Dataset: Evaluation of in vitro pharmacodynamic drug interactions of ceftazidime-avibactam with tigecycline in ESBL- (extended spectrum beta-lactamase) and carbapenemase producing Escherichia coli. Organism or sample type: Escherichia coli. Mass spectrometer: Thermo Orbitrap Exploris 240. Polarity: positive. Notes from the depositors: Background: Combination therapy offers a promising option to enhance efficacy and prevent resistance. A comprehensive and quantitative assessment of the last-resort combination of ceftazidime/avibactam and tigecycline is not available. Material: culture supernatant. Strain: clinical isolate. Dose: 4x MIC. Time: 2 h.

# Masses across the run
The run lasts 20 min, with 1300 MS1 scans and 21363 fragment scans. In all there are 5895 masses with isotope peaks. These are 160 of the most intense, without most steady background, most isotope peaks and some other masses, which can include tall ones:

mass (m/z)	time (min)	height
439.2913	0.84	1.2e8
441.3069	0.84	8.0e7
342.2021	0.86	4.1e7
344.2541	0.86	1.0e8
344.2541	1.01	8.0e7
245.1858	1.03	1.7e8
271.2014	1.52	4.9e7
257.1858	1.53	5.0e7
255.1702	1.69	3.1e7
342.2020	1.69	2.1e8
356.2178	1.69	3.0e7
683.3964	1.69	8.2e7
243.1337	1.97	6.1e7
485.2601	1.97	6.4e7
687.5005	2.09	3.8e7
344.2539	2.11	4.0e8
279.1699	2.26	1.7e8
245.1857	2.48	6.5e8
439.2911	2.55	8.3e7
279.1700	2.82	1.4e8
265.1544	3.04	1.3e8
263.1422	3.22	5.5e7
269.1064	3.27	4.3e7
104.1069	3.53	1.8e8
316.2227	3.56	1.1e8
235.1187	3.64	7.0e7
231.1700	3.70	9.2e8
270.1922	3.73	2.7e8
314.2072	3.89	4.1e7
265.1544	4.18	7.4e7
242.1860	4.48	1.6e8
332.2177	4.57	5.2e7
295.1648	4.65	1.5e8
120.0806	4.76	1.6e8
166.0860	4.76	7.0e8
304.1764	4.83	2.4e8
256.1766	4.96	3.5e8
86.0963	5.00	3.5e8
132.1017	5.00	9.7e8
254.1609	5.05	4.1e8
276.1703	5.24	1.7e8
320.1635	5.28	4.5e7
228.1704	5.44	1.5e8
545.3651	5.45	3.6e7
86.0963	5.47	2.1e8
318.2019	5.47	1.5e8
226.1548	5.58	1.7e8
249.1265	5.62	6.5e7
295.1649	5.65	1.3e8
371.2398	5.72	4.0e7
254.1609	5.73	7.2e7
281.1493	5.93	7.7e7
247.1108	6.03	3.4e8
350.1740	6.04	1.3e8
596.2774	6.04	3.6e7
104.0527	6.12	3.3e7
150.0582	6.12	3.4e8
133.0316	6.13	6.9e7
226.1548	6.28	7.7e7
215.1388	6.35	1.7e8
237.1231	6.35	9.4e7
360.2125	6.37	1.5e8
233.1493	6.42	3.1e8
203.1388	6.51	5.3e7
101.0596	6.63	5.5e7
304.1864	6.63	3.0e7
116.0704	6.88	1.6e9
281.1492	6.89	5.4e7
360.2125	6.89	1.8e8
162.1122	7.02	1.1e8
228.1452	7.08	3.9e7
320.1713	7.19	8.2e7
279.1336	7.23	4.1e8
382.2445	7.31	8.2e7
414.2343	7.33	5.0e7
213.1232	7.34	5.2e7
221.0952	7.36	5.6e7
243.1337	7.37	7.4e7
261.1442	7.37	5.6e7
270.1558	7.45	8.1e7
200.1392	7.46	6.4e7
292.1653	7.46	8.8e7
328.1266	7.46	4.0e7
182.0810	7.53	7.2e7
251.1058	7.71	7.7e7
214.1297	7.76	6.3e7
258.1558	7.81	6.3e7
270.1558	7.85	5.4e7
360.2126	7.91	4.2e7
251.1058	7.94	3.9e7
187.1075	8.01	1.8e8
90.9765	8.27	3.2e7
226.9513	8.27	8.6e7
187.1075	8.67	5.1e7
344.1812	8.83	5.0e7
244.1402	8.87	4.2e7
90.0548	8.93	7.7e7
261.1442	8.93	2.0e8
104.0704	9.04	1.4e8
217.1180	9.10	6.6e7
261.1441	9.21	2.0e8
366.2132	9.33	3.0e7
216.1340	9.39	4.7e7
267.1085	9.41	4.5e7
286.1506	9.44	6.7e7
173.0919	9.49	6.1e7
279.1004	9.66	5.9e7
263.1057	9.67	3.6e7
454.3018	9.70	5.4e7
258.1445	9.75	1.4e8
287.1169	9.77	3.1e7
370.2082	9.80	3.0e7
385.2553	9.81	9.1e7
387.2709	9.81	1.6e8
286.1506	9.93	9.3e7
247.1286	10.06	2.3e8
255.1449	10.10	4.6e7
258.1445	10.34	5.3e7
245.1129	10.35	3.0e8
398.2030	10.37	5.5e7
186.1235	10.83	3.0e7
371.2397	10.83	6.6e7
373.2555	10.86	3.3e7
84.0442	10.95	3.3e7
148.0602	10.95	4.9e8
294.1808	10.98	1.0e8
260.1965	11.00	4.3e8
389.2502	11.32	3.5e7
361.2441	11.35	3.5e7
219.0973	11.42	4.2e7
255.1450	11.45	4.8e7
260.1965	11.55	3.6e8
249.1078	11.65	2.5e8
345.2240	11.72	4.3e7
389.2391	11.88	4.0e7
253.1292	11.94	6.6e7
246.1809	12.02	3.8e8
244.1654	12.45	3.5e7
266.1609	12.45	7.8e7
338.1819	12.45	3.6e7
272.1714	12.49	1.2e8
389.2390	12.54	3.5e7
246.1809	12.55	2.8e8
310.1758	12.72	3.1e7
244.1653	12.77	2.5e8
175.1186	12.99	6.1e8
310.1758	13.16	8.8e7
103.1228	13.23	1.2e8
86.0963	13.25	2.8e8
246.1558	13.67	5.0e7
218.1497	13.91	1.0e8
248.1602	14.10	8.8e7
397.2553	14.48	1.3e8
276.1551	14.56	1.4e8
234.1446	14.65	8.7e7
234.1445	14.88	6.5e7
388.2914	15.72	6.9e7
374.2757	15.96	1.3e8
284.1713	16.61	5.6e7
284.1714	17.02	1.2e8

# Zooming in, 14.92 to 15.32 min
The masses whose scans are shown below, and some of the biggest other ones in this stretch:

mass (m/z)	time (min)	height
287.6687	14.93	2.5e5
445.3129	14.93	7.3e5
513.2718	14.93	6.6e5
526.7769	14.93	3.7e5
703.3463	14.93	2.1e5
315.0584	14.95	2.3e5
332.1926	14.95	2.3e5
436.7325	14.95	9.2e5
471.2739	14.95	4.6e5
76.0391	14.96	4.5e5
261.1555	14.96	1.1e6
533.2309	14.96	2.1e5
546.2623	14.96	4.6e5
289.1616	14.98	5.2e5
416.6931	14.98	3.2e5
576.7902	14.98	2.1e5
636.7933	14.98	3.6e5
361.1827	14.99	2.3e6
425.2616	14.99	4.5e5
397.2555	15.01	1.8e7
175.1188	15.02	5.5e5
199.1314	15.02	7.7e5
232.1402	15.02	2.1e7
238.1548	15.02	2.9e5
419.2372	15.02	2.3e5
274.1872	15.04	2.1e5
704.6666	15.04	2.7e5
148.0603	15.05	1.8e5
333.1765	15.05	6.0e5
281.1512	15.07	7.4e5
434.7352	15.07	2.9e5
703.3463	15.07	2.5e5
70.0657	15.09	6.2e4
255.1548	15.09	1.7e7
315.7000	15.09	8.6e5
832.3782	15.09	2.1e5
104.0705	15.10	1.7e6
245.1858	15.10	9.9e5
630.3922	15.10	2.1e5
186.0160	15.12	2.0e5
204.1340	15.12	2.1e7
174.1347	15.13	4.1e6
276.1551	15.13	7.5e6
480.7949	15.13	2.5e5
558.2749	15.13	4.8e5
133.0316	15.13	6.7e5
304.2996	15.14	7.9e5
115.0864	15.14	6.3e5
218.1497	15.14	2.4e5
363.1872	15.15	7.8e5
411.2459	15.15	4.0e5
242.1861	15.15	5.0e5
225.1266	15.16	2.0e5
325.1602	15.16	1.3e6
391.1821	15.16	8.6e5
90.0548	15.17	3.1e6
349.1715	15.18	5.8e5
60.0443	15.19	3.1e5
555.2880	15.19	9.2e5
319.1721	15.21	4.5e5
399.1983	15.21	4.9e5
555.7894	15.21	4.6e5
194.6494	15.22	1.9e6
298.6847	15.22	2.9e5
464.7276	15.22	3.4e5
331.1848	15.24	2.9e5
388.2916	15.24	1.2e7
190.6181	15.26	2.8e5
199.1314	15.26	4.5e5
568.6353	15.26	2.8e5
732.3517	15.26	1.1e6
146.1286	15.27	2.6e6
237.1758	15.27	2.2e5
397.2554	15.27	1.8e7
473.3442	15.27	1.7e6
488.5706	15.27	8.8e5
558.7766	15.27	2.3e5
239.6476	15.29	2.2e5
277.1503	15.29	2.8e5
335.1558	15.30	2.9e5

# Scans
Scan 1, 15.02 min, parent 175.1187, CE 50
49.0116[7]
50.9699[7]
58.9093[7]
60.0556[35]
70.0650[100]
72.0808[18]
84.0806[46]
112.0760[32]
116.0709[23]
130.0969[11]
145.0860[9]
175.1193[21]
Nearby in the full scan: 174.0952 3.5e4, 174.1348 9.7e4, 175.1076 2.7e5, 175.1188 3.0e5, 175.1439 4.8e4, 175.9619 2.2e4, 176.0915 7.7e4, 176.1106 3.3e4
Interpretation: [M+H]+ of C6H14N4O2, probably Arginine, NC(N)=NCCCC(N)C(=O)O. (p = 0.79) Likely class: Carboxylic acids and derivatives. The spectrum may be mixed.
Annotated peaks:
70.0650 C4H8N+
72.0808 C4H10N+
84.0806 C5H10N+
116.0709 C5H10NO2+ (piece *CCCC(N)C(=O)O)
130.0969 C5H12N3O+
175.1193 C6H15N4O2+ (precursor)
Candidates for C6H14N4O2 [M+H]+, with the chance of each:
0.79 Arginine, NC(N)=NCCCC(N)C(=O)O
0.21 none of these

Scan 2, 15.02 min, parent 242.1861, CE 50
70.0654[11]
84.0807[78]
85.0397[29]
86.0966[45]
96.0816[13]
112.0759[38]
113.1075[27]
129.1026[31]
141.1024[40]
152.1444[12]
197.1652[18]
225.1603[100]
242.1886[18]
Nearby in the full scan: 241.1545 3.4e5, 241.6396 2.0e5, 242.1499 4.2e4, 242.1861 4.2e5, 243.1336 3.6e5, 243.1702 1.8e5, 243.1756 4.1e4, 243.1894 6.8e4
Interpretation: Likely formula C12H23N3O2 ([M+H]+, ion C12H24N3O2+). (p = 0.74).
Annotated peaks:
70.0654 C4H8N+
84.0807 C5H10N+
85.0397 C3H5N2O+
86.0966 C5H12N+
96.0816 C6H10N+
112.0759 C6H10NO+
113.1075 C6H13N2+
129.1026 C6H13N2O+
141.1024 C7H13N2O+
197.1652 C11H21N2O+
225.1603 C12H21N2O2+
242.1886 C12H24N3O2+ (precursor)
Candidates for C12H23N3O2 [M+H]+, with the chance of each:
0.24 3-(4-aminobutyl)-6-(2-methylpropyl)piperazine-2,5-dione, CC(C)CC1NC(=O)C(CCCCN)NC1=O
0.04 3-(4-aminobutyl)-6-[(2S)-butan-2-yl]piperazine-2,5-dione, CCC(C)C1NC(=O)C(CCCCN)NC1=O (in silico)
0.72 none of these

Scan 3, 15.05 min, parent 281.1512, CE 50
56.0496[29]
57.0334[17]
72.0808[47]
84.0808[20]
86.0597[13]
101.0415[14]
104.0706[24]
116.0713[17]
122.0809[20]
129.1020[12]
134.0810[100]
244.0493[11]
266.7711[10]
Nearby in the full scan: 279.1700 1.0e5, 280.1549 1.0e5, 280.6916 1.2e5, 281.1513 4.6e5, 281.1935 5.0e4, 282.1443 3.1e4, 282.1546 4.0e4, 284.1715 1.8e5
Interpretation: By mass alone: 134.0810 C5H12NO3+, 129.1020 C6H13N2O+, 122.0809 C4H12NO3+, 104.0706 C4H10NO2+, 86.0597 C4H8NO+, 84.0808 C5H10N+, 72.0808 C4H10N+, 57.0334 C3H5O+, 56.0496 C3H6N+. Often a marker: 84.0808 (lysine or pipecolate immonium); isomers are possible.

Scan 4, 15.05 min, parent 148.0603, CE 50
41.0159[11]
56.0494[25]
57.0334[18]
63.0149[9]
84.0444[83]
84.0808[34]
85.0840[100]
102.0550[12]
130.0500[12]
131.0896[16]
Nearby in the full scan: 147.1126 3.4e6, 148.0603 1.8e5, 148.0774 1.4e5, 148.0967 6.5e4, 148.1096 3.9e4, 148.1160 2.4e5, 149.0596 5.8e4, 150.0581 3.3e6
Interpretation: Composition C5H10NO4+; not identified further. May be an in-source fragment. The spectrum may be mixed.

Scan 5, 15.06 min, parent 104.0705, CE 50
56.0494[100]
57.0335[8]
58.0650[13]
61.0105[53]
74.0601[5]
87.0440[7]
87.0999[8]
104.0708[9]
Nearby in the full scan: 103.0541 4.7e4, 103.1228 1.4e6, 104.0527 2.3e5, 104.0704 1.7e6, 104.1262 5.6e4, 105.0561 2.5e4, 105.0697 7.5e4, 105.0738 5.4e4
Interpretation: Likely formula C4H9NO2 ([M+H]+, ion C4H10NO2+). (p = 0.86).
Annotated peaks:
56.0494 C3H6N+
57.0335 C3H5O+
58.0650 C3H8N+
74.0601 C3H8NO+
87.0440 C4H7O2+
104.0708 C4H10NO2+ (precursor)
Candidates for C4H9NO2 [M+H]+, with the chance of each:
0.11 (3-aminooxetan-3-yl)methanol, NC1(CO)COC1
0.89 none of these

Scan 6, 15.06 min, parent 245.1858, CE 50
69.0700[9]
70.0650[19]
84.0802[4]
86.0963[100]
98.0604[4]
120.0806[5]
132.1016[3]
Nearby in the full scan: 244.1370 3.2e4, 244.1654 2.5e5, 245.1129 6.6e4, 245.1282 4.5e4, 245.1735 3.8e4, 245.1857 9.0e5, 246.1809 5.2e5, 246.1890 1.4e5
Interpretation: [M+H]+ of C12H24N2O3; a weak lead is H-Leu-Ile-OH, CCC(C)C(NC(=O)C(N)CC(C)C)C(=O)O or something close to it. (p = 0.57). Likely class: Carboxylic acids and derivatives.
Annotated peaks:
69.0700 C5H9+
70.0650 C4H8N+
84.0802 C5H10N+
86.0963 C5H12N+
120.0806 C8H10N+

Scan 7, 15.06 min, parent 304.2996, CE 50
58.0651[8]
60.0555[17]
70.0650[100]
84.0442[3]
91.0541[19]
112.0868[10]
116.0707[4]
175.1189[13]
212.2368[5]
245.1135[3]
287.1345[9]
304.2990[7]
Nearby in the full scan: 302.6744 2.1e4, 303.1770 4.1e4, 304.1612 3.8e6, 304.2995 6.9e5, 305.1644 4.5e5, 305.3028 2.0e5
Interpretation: [M]+ of C21H38N; a weak lead is Benzododecinium, CCCCCCCCCCCC[N+](C)(C)Cc1ccccc1 or something close to it. (p = 0.68) The spectrum may be mixed.
Annotated peaks:
58.0651 C3H8N+
70.0650 C4H8N+
91.0541 C7H7+
212.2368 C14H30N+
304.2990 C21H38N+ (precursor)

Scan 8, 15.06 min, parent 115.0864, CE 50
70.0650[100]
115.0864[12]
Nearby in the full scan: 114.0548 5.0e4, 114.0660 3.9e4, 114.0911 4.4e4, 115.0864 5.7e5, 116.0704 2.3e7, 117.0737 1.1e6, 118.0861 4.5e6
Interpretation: Composition C5H11N2O+; not identified further. (p = 1.00). Likely class: Carboxylic acids and derivatives.
Annotated peaks:
70.0650 C4H8N+
115.0864 C5H11N2O+ (precursor)
Candidates, with the chance of each:
0.14 3-aminopiperidin-2-one, NC1CCCNC1=O as [M+H]+
0.14 Ornithine, NCCCC(N)C(=O)O as [M+H-H2O]+
0.07 prolinamide, NC(=O)C1CCCN1 as [M+H]+
0.65 none of these

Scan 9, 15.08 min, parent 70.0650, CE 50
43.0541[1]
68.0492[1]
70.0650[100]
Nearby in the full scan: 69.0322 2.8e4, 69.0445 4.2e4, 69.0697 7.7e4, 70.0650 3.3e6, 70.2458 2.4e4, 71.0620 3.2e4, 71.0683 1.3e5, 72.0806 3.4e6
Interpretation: Composition C4H8N+; not identified further. (p = 0.99).
Annotated peaks:
43.0541 C3H7+
70.0650 C4H8N+ (precursor)

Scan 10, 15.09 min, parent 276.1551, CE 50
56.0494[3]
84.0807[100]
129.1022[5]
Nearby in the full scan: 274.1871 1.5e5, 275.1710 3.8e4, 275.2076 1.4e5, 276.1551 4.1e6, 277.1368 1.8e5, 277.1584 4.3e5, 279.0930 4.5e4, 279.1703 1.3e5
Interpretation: [M+H]+ of C11H21N3O5; a weak lead is lysylglutamic acid, NCCCCC(N)C(=O)NC(CCC(=O)O)C(=O)O or something close to it. (p = 0.54).
Annotated peaks:
84.0807 C5H10N+
129.1022 C6H13N2O+

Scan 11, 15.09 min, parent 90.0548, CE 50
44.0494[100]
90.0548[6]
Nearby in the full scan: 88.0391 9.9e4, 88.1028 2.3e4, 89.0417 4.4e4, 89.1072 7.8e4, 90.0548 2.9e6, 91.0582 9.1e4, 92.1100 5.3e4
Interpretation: [M+H]+ of C3H7NO2; best candidate, uncertain: Alanine, CC(N)C(=O)O. (p = 0.51). Likely class: Carboxylic acids and derivatives.
Annotated peaks:
44.0494 C2H6N+
90.0548 C3H8NO2+ (precursor)
Candidates for C3H7NO2 [M+H]+, with the chance of each:
0.51 Alanine, CC(N)C(=O)O
0.13 Sarcosine, CNCC(=O)O
0.36 none of these

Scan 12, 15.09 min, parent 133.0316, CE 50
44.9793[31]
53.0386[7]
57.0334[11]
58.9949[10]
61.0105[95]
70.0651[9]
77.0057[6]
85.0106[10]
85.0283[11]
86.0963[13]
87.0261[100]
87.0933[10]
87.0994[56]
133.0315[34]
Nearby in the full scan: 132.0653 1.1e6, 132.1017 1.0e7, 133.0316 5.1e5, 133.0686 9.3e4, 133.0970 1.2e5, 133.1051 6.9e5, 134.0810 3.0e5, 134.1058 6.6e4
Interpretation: Neutral losses: CH2O2 to 87.0261. By mass alone: 85.0283 C4H5O2+, 57.0334 C3H5O+, 53.0386 C4H5+. The spectrum may be mixed.

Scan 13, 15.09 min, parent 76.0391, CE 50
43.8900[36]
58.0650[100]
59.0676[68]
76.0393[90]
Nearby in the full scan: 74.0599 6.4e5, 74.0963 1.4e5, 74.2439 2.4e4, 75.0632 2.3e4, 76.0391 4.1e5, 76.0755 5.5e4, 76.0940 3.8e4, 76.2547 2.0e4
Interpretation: Ion formula probably C2H6NO2+. Much of the strong signal is not assigned to this ion.

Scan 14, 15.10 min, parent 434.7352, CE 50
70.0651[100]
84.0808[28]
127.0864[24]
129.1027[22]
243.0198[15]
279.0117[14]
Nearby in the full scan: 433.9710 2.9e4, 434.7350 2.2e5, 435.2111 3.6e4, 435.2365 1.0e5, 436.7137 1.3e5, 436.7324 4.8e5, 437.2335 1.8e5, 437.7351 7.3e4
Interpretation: By mass alone: 127.0864 C6H11N2O+, 84.0808 C5H10N+, 70.0651 C4H8N+. Often a marker: 84.0808 (lysine or pipecolate immonium), 70.0651 (proline immonium); isomers are possible.

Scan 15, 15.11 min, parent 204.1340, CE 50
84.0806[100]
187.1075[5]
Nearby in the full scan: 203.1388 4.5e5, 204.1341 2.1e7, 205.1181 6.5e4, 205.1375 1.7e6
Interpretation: [M+H]+ of C8H17N3O3; a weak lead is lysylglycine, NCCCCC(N)C(=O)NCC(=O)O or something close to it. (p = 0.67). Likely class: Carboxylic acids and derivatives.
Annotated peaks:
84.0806 C5H10N+
187.1075 C8H15N2O3+

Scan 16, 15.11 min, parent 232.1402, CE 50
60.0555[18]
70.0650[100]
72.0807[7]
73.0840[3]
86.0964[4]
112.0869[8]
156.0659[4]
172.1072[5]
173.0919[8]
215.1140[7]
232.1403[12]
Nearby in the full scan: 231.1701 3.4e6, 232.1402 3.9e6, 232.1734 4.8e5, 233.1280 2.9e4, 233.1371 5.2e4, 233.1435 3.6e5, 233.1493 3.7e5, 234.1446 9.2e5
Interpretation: [M+H]+ of C8H17N5O3; a weak lead is Arginylglycine, N=C(N)NCCCC(N)C(=O)NCC(=O)O or something close to it. (p = 0.64). Likely class: Carboxylic acids and derivatives.
Annotated peaks:
70.0650 C4H8N+
72.0807 C4H10N+
86.0964 C5H12N+
112.0869 C5H10N3+
172.1072 C7H14N3O2+
173.0919 C7H13N2O3+
215.1140 C8H15N4O3+
232.1403 C8H18N5O3+ (precursor)

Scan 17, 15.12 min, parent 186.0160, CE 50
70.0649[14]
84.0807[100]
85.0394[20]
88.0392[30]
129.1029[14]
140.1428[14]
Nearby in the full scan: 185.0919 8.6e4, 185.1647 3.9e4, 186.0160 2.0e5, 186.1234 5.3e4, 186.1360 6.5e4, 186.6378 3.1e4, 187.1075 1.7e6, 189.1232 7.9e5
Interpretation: Composition C3H9NO6P+; not identified further. This scan alone may not settle the call. Much of the strong signal is not assigned to this ion.

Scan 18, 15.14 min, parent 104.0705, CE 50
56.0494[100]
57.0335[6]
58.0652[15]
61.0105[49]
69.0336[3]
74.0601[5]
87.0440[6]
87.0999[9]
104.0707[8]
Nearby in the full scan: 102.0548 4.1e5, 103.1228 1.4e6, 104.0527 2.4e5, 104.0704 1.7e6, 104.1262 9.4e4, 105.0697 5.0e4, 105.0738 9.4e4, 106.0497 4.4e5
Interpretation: Likely formula C4H9NO2 ([M+H]+, ion C4H10NO2+). (p = 0.86).
Annotated peaks:
56.0494 C3H6N+
57.0335 C3H5O+
58.0652 C3H8N+
74.0601 C3H8NO+
87.0440 C4H7O2+
104.0707 C4H10NO2+ (precursor)
Candidates for C4H9NO2 [M+H]+, with the chance of each:
0.11 (3-aminooxetan-3-yl)methanol, NC1(CO)COC1
0.89 none of these

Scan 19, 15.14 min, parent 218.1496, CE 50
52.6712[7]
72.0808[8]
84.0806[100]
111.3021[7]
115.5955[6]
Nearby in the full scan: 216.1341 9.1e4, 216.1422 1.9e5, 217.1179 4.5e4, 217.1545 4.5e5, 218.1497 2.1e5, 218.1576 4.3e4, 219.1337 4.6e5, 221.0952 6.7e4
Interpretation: Composition C9H20N3O3+; not identified further. (p = 0.99). Likely class: Carboxylic acids and derivatives.
Annotated peaks:
72.0808 C4H10N+
84.0806 C5H10N+

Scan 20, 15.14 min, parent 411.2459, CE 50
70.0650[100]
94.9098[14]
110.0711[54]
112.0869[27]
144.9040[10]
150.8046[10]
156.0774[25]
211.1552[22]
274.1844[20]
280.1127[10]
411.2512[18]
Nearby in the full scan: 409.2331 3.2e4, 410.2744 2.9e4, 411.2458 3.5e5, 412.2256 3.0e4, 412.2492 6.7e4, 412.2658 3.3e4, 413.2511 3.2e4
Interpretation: [M+H]+ of C17H30N8O4; a weak lead is CC(C)C(NC(=O)C(N)CCCN=C(N)N)C(=O)NC(Cc1cnc[nH]1)C(=O)O or something close to it. (p = 0.66). Likely class: Polypeptides.
Annotated peaks:
70.0650 C4H8N+
110.0711 C5H8N3+
112.0869 C5H10N3+
156.0774 C6H10N3O2+
211.1552 C10H19N4O+

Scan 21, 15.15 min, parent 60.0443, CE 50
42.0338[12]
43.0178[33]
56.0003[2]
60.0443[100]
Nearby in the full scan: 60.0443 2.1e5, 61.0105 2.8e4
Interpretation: [M+H]+ of C2H5NO; a weak lead is Acetamide, CC(N)=O or something close to it. (p = 0.52). Likely class: Carboximidic acids and derivatives.
Annotated peaks:
42.0338 C2H4N+
43.0178 C2H3O+
60.0443 C2H6NO+ (precursor)
Candidates for C2H5NO [M+H]+, with the chance of each:
0.48 Acetamide, CC(N)=O
0.52 none of these

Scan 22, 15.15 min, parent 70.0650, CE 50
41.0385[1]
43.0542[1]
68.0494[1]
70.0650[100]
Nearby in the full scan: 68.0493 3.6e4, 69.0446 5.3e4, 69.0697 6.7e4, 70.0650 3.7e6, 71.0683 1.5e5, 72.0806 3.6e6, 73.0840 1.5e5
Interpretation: Composition C4H8N+; not identified further. (p = 0.99).
Annotated peaks:
41.0385 C3H5+
43.0542 C3H7+
70.0650 C4H8N+ (precursor)

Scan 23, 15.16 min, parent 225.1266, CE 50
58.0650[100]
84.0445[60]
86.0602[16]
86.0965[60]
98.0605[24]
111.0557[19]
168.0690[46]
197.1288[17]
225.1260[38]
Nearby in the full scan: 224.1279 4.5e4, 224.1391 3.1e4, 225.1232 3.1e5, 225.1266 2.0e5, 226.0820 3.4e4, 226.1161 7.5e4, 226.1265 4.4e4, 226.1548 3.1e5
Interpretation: Composition C8H21N2O3S+; not identified further. (p = 0.98) Likely class: Organic sulfonic acids and derivatives. This scan alone may not settle the call. The spectrum may be mixed.
Annotated peaks:
58.0650 C3H8N+
84.0445 C4H6NO+
86.0602 C4H8NO+
86.0965 C5H12N+
98.0605 C5H8NO+
111.0557 C5H7N2O+
168.0690 C5H14NO3S+
225.1260 C8H21N2O3S+ (precursor)

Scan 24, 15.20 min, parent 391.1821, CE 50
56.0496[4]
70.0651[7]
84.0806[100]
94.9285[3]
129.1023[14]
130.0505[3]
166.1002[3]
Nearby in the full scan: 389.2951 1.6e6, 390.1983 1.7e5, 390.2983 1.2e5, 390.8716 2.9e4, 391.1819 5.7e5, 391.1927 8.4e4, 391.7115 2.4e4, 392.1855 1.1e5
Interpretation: Likely formula C15H26N4O8 ([M+H]+, ion C15H27N4O8+). (p = 0.98).
Annotated peaks:
70.0651 C4H8N+
84.0806 C5H10N+
129.1023 C6H13N2O+
Candidates for C15H26N4O8 [M+H]+, with the chance of each:
0.14 Lys-Asp-Glu, NCCCCC(N)C(=O)NC(CC(=O)O)C(=O)NC(CCC(=O)O)C(=O)O
0.06 Lys-Glu-Asp, NCCCCC(N)C(=O)NC(CCC(=O)O)C(=O)NC(CC(=O)O)C(=O)O
0.80 none of these

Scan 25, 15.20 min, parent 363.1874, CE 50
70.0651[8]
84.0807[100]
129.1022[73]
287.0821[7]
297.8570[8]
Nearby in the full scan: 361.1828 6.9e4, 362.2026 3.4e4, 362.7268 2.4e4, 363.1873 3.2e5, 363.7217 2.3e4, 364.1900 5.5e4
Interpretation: Likely formula C14H26N4O7 ([M+H]+, ion C14H27N4O7+). This scan alone may not settle the call. (p = 0.89).
Annotated peaks:
70.0651 C4H8N+
84.0807 C5H10N+
129.1022 C6H13N2O+

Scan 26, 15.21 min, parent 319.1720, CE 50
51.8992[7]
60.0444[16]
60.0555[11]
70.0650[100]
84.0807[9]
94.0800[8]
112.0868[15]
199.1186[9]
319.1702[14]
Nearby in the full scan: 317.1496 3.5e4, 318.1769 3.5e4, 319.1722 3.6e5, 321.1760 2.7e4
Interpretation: [M+H]+ of C11H22N6O5; a weak lead is Arg-Ser-Gly, NC(N)=NCCCC(N)C(=O)NC(CO)C(=O)NCC(=O)O or something close to it. (p = 0.50). Likely class: Polypeptides.
Annotated peaks:
60.0444 C2H6NO+
70.0650 C4H8N+
84.0807 C5H10N+
112.0868 C5H10N3+
199.1186 C8H15N4O2+
319.1702 C11H23N6O5+ (precursor)
Candidates for C11H22N6O5 [M+H]+, with the chance of each:
0.41 Arg-Ser-Gly, NC(N)=NCCCC(N)C(=O)NC(CO)C(=O)NCC(=O)O
0.07 Ser-Arg-Gly, NC(N)=NCCCC(NC(=O)C(N)CO)C(=O)NCC(=O)O
0.52 none of these

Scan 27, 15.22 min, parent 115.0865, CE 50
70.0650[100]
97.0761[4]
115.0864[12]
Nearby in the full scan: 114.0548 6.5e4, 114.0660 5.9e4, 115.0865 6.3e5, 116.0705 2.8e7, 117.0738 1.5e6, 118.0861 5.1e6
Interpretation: Composition C5H11N2O+; not identified further. (p = 1.00). Likely class: Carboxylic acids and derivatives.
Annotated peaks:
70.0650 C4H8N+
115.0864 C5H11N2O+ (precursor)
Candidates, with the chance of each:
0.27 3-aminopiperidin-2-one, NC1CCCNC1=O as [M+H]+
0.27 Ornithine, NCCCC(N)C(=O)O as [M+H-H2O]+
0.07 prolinamide, NC(=O)C1CCCN1 as [M+H]+
0.39 none of these

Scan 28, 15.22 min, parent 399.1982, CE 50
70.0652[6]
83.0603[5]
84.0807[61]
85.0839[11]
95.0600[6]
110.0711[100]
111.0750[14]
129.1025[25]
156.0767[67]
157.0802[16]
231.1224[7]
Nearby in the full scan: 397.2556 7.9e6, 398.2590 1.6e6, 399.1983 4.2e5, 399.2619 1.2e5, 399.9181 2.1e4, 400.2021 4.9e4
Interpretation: Likely formula C16H26N6O6 ([M+H]+, ion C16H27N6O6+). (p = 0.96). Likely class: Polypeptides.
Annotated peaks:
70.0652 C4H8N+
83.0603 C4H7N2+
84.0807 C5H10N+
95.0600 C5H7N2+
110.0711 C5H8N3+
129.1025 C6H13N2O+
156.0767 C6H10N3O2+
231.1224 C11H19O5+
Candidates for C16H26N6O6 [M+H]+, with the chance of each:
0.08 NCCCCC(NC(=O)C(N)CC(=O)O)C(=O)NC(Cc1cnc[nH]1)C(=O)O
0.04 NCCCCC(N)C(=O)NC(CC(=O)O)C(=O)NC(Cc1cnc[nH]1)C(=O)O
0.88 none of these

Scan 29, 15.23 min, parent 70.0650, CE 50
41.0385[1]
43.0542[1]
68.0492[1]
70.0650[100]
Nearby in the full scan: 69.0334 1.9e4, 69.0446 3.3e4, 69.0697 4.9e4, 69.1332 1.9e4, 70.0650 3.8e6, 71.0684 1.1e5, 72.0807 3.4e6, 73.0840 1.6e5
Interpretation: Composition C4H8N+; not identified further. (p = 0.99).
Annotated peaks:
41.0385 C3H5+
43.0542 C3H7+
70.0650 C4H8N+ (precursor)

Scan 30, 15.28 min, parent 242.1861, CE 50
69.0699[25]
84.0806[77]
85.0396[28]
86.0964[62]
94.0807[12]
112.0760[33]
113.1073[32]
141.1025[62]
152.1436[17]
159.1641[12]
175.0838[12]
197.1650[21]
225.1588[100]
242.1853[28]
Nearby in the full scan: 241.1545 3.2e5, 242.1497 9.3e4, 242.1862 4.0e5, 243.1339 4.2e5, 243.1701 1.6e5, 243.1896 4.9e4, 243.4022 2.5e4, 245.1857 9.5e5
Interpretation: Likely formula C12H23N3O2 ([M+H]+, ion C12H24N3O2+). (p = 0.74).
Annotated peaks:
69.0699 C5H9+
84.0806 C5H10N+
85.0396 C3H5N2O+
86.0964 C5H12N+
112.0760 C6H10NO+
113.1073 C6H13N2+
141.1025 C7H13N2O+
152.1436 C10H18N+
197.1650 C11H21N2O+
225.1588 C12H21N2O2+
242.1853 C12H24N3O2+ (precursor)
Candidates for C12H23N3O2 [M+H]+, with the chance of each:
0.34 3-(4-aminobutyl)-6-(2-methylpropyl)piperazine-2,5-dione, CC(C)CC1NC(=O)C(CCCCN)NC1=O
0.12 3-(4-aminobutyl)-6-[(2S)-butan-2-yl]piperazine-2,5-dione, CCC(C)C1NC(=O)C(CCCCN)NC1=O (in silico)
0.54 none of these

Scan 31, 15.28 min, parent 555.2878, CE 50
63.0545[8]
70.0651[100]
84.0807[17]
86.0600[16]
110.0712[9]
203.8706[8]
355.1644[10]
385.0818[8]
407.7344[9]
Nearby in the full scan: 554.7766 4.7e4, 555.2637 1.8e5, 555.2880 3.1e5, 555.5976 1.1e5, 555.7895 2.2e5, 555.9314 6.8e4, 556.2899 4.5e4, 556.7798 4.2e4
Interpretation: By mass alone: 110.0712 C5H8N3+, 86.0600 C4H8NO+, 84.0807 C5H10N+, 70.0651 C4H8N+. Often a marker: 84.0807 (lysine or pipecolate immonium), 70.0651 (proline immonium); isomers are possible. Ranked ion formulas (unconfirmed): C23H39N8O8+ 0.13; C31H43N2O5S+ 0.08. The spectrum may be mixed.

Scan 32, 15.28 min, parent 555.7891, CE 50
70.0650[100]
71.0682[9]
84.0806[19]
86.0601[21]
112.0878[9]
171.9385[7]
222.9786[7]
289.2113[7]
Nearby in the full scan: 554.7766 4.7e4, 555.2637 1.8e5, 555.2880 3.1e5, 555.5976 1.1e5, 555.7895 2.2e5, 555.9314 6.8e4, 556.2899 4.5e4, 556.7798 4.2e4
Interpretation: By mass alone: 86.0601 C4H8NO+, 84.0806 C5H10N+, 70.0650 C4H8N+. Often a marker: 84.0806 (lysine or pipecolate immonium), 70.0650 (proline immonium); isomers are possible. The spectrum may be mixed.

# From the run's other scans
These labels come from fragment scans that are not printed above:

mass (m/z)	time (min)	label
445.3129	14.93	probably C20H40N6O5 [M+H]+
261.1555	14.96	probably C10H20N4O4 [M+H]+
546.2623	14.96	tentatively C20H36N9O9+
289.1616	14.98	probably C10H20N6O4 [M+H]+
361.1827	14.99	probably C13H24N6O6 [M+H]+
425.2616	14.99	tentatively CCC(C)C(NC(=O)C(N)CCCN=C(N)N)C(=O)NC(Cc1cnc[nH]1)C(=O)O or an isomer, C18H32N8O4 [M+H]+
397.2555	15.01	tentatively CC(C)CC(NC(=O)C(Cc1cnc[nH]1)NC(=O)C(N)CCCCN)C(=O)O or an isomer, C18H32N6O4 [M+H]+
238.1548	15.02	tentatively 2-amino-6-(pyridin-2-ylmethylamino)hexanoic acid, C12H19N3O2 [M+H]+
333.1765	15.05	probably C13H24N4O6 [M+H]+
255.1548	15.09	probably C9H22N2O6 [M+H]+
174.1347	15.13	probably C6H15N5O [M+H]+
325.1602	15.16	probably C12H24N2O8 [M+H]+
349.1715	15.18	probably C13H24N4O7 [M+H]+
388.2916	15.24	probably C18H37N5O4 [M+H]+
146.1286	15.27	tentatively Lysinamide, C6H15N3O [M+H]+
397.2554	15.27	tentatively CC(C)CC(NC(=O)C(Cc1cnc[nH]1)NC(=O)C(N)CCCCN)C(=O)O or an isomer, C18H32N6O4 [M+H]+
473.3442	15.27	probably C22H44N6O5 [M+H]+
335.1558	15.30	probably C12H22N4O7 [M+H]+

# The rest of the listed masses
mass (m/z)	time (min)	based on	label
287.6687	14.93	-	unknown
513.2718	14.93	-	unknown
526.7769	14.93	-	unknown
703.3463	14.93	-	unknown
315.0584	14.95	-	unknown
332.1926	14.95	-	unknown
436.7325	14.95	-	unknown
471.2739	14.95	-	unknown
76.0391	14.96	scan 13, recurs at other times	tentatively C2H6NO2+ (the spectrum may be mixed) (perhaps background, or a peak's tail)
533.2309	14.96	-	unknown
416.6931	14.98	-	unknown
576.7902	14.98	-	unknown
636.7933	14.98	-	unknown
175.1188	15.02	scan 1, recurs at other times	likely Arginine, C6H14N4O2 [M+H]+ (the spectrum may be mixed) (perhaps background, or a peak's tail)
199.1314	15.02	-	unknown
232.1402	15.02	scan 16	tentatively Arginylglycine or an isomer, C8H17N5O3 [M+H]+
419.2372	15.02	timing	probably [M+Na]+ of the molecule that gives 397.2555 (C18H32N6O4)
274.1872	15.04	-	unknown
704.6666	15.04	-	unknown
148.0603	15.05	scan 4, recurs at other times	probably C5H10NO4+ (the spectrum may be mixed) (perhaps background, or a peak's tail)
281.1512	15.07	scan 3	unknown
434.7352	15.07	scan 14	unknown
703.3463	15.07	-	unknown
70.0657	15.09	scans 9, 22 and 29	C4H8N+
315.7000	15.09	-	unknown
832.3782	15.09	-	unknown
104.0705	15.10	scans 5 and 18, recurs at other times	probably C4H9NO2 [M+H]+ (perhaps background, or a peak's tail)
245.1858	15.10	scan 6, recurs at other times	tentatively H-Leu-Ile-OH or an isomer, C12H24N2O3 [M+H]+ (perhaps background, or a peak's tail)
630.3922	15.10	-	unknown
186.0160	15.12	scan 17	probably C3H9NO6P+ (the spectrum may be mixed)
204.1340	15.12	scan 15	tentatively lysylglycine or an isomer, C8H17N3O3 [M+H]+
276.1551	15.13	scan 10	tentatively lysylglutamic acid or an isomer, C11H21N3O5 [M+H]+
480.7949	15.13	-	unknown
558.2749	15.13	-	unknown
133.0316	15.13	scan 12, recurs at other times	unknown (perhaps background, or a peak's tail)
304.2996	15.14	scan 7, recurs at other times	tentatively Benzododecinium or an isomer, C21H38N [M]+ (the spectrum may be mixed), usually a lab contaminant (perhaps background, or a peak's tail)
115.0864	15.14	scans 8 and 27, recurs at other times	C5H11N2O+ (perhaps background, or a peak's tail)
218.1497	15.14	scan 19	C9H20N3O3+
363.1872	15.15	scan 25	probably C14H26N4O7 [M+H]+
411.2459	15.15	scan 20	tentatively CC(C)C(NC(=O)C(N)CCCN=C(N)N)C(=O)NC(Cc1cnc[nH]1)C(=O)O or an isomer, C17H30N8O4 [M+H]+
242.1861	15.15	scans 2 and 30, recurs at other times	probably C12H23N3O2 [M+H]+ (perhaps background, or a peak's tail)
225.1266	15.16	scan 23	probably C8H21N2O3S+ (the spectrum may be mixed)
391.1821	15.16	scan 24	probably C15H26N4O8 [M+H]+
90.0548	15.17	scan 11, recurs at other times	tentatively Alanine, C3H7NO2 [M+H]+ (perhaps background, or a peak's tail)
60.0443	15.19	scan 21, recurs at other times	tentatively Acetamide or an isomer, C2H5NO [M+H]+ (perhaps background, or a peak's tail)
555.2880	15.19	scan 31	unknown
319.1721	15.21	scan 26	tentatively Arg-Ser-Gly or an isomer, C11H22N6O5 [M+H]+
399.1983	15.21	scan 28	probably C16H26N6O6 [M+H]+
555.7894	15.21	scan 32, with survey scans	probably an isotope peak of 555.2880
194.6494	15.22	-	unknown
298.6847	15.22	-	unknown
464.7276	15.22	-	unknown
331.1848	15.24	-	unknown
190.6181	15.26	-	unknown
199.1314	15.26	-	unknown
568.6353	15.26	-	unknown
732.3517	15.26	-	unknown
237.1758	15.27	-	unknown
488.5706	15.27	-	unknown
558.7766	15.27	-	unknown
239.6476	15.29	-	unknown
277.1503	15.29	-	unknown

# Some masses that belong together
- At 15.01 min, 2 masses probably come from one molecule, tentatively CC(C)CC(NC(=O)C(Cc1cnc[nH]1)NC(=O)C(N)CCCCN)C(=O)O or an isomer (C18H32N6O4): 397.2555 [M+H]+ and 419.2372 [M+Na]+.